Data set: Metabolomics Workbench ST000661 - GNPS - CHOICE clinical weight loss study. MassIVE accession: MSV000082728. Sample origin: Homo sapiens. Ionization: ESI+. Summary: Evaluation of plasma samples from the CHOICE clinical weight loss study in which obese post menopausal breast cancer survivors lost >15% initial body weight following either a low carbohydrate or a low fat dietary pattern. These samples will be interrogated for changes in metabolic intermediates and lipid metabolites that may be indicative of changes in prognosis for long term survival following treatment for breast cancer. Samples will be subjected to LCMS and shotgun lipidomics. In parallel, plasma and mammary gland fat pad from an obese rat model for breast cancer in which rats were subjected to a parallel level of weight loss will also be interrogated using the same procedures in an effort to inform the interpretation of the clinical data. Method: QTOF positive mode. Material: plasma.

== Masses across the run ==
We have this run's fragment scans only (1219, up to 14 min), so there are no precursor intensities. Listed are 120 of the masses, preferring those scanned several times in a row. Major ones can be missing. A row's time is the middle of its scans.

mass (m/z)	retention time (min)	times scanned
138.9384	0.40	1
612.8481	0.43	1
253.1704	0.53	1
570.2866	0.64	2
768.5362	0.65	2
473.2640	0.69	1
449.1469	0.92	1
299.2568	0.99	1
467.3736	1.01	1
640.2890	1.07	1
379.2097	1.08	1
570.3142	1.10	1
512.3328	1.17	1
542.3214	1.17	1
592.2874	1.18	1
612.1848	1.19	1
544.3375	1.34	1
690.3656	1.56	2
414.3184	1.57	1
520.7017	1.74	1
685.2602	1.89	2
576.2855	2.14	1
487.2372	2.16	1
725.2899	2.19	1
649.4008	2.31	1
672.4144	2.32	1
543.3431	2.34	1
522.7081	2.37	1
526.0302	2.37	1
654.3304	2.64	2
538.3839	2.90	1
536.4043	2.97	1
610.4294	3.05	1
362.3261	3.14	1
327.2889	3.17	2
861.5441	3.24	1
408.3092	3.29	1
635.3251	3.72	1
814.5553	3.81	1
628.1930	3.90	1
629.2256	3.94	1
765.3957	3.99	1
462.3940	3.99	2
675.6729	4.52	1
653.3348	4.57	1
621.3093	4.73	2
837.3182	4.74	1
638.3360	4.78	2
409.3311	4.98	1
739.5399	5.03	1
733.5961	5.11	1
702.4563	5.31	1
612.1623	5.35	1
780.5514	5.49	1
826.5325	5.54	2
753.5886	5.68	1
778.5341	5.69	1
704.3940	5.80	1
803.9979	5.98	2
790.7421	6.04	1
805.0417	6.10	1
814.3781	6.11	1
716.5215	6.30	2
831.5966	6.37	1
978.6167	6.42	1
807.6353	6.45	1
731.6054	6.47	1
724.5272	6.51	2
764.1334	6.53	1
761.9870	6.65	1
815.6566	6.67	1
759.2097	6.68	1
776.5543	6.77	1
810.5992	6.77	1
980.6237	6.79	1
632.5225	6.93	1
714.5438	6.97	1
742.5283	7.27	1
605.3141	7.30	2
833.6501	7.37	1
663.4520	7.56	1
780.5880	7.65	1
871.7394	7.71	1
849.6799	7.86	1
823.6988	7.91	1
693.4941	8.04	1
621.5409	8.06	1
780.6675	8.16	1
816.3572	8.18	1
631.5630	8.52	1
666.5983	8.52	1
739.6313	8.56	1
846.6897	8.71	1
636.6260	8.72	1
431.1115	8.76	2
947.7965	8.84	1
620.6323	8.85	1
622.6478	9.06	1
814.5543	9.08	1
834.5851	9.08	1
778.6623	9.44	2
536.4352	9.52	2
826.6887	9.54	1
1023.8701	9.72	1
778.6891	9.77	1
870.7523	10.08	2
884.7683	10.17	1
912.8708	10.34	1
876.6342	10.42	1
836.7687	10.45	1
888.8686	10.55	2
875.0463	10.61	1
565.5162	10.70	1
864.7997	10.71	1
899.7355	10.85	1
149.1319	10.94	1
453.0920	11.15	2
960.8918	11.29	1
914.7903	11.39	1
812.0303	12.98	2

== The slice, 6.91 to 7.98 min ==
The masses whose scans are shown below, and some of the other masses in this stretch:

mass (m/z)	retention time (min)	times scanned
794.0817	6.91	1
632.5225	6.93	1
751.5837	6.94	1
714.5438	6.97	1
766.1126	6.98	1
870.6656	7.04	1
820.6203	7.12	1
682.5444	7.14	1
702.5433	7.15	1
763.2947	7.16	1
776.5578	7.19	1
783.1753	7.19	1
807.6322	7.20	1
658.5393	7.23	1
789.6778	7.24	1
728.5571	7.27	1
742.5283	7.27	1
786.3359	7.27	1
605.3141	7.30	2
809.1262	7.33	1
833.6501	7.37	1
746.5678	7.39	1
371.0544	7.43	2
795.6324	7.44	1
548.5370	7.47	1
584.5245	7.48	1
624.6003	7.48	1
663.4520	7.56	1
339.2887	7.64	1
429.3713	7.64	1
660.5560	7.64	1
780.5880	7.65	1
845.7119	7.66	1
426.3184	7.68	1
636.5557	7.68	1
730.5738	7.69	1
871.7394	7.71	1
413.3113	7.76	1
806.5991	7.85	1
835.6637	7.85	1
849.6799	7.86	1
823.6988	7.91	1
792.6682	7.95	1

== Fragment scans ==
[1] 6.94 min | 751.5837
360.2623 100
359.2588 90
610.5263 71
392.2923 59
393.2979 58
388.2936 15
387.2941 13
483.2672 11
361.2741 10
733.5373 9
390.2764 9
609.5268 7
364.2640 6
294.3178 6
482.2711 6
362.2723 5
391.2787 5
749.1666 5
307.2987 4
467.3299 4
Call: Candidate ion formulas, none certain: C43H79N2O8+ 0.09. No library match.

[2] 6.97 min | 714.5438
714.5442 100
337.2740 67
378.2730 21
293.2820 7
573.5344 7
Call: Ion formula C40H77NO7P+; adduct and structure open. Class: Glycerophospholipids.
Fragment ions: 714.5442 precursor; 337.2740 C21H37O3+

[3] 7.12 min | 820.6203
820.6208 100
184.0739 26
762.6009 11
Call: Likely formula C48H86NO7P ([M+H]+, ion C48H87NO7P+). Class: Glycerophospholipids.
Fragment ions: 820.6208 precursor; 184.0739 C5H15NO4P+

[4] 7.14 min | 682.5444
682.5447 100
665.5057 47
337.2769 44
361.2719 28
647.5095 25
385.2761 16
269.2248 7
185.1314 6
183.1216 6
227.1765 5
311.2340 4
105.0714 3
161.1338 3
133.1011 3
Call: Precursor loses H2O + NH3 to 647.5095. By mass alone: 133.1011 C10H13+. No confident formula. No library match.

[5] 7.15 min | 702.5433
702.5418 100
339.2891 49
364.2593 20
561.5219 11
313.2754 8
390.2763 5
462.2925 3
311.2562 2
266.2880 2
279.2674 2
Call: Ion formula C39H77NO7P+; adduct and structure open. Class: Glycerophospholipids.
Fragment ions: 702.5418 precursor; 561.5219 C37H69O3+ (loss of C2H8NO4P); 390.2763 C20H41NO4P+; 364.2593 C22H36O4+•; 339.2891 C21H39O3+; 313.2754 C19H37O3+; 279.2674 C19H35O+

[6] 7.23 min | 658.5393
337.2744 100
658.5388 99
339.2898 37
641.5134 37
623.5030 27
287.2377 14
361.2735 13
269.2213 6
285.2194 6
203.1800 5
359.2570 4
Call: Fragments are those of a diacylglycerol. Mass fits DG 38:6, C41H68O5, as [M+NH4]+.
Fragment ions: 658.5388 precursor; 641.5134 C41H69O5+ (loss of NH3); 623.5030 C41H67O4+ (loss of H2O + NH3); 361.2735 C23H37O3+; 359.2570 C23H35O3+; 339.2898 C21H39O3+; 337.2744 C21H37O3+; 287.2377 C20H31O+; 203.1800 C15H23+

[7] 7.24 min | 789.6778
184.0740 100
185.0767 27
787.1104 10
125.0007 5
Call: Fragments are those of a sphingomyelin. Mass fits SM 40:0;O2, C45H93N2O6P, as [M+H]+.
Fragment ions: 184.0740 C5H15NO4P+; 125.0007 C2H6O4P+

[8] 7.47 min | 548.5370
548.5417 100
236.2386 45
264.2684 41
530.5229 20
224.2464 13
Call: Tentatively the lipid Cer 36:1;O2 (C36H71NO3, [M+H-H2O]+).
Fragment ions: 548.5417 precursor; 264.2684 C18H34N+; 236.2386 C16H30N+

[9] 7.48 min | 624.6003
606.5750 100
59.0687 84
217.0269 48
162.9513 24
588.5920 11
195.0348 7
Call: Reads as inorganic or metal-containing ion. A better scan would help confirm this.

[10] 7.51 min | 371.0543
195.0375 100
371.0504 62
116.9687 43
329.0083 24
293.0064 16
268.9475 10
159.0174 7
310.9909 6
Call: Reads as metal adduct ion.

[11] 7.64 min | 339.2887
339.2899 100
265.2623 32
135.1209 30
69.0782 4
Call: Tentative composition C21H39O3+. Another ion of the same compound would help confirm this.

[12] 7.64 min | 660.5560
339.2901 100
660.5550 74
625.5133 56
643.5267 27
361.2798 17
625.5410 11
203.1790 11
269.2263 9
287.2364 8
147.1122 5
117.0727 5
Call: Likely formula C41H70O5 ([M+NH4]+, ion C41H74NO5+). Class: Glycerolipids.
Fragment ions: 660.5550 precursor; 643.5267 C41H71O5+ (loss of NH3); 625.5410 C41H71NO3+•; 339.2901 C21H39O3+; 287.2364 C20H31O+; 269.2263 C20H29+; 203.1790 C15H23+

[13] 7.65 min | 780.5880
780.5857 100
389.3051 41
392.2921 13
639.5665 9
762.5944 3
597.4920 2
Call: [M+H]+ of PE O-40:5, C45H82NO7P; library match, given at the level the spectrum supports. Sum composition; the individual chains are not resolved. Belongs to ether phosphatidylethanolamine.
Fragment ions: 780.5857 precursor; 392.2921 C20H43NO4P+; 389.3051 C25H41O3+

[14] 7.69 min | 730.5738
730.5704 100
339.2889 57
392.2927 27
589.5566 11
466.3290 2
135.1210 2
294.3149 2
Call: C41H80NO7P, [M+H]+: PE O-36:2 or an isomer (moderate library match). Sum composition; the individual chains are not resolved. Compound class: ether phosphatidylethanolamine.
Fragment ions: 730.5704 precursor; 466.3290 C23H49NO6P+; 392.2927 C20H43NO4P+; 339.2889 C21H39O3+; 294.3149 C20H40N+

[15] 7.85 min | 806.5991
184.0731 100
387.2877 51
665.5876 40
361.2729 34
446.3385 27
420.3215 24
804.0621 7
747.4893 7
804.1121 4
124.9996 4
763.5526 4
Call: Ion formula C47H85NO7P+; adduct and structure open. Class: Glycerophospholipids.
Fragment ions: 665.5876 C45H77O3+ (loss of C2H8NO4P); 446.3385 C24H49NO4P+; 387.2877 C25H39O3+; 361.2729 C23H37O3+; 184.0731 C5H15NO4P+; 124.9996 C2H6O4P+

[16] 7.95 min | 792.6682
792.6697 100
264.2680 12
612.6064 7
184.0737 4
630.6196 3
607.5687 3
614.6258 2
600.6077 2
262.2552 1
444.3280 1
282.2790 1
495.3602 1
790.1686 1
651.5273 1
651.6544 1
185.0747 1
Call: Precursor loses C6H10O5 to 630.6196, C6H12O6 to 612.6064. No confident formula. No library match.

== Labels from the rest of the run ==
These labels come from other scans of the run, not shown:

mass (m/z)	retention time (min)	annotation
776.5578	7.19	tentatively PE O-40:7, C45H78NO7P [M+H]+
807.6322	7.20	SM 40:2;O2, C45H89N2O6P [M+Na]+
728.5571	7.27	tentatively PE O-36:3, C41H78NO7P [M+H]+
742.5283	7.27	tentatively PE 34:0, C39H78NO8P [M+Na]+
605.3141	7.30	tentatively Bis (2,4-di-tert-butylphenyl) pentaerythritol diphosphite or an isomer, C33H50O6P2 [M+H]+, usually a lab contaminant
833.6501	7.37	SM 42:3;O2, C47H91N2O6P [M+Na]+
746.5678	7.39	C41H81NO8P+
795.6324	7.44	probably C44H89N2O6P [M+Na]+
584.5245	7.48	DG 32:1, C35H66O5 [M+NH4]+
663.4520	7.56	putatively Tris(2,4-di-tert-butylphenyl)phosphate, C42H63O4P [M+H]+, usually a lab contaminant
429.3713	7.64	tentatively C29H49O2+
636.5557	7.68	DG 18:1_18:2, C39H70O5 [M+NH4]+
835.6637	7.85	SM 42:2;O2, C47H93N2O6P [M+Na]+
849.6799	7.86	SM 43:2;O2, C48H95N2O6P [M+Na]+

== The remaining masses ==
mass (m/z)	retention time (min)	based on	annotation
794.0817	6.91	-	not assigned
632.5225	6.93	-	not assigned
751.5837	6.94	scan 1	not assigned
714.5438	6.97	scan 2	C40H77NO7P+
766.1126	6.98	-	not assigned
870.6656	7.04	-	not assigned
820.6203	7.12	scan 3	probably C48H86NO7P [M+H]+
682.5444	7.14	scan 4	not assigned
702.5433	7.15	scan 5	C39H77NO7P+
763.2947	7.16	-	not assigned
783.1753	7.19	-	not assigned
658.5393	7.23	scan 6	DG 38:6, C41H68O5 [M+NH4]+
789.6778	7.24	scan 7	SM 40:0;O2, C45H93N2O6P [M+H]+
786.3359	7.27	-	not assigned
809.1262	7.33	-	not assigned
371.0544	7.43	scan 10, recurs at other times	probably a metal adduct ion (perhaps background, or a peak's tail)
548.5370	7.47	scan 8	tentatively Cer 36:1;O2, C36H71NO3 [M+H-H2O]+
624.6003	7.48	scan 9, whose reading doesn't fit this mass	not assigned
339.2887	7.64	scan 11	tentatively C21H39O3+
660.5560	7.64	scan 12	probably C41H70O5 [M+NH4]+
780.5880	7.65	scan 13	putatively PE O-40:5, C45H82NO7P [M+H]+
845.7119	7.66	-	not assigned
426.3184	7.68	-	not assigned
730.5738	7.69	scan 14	tentatively PE O-36:2 or an isomer, C41H80NO7P [M+H]+
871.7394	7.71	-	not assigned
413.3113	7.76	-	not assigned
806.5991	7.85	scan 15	C47H85NO7P+
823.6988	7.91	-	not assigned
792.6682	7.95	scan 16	not assigned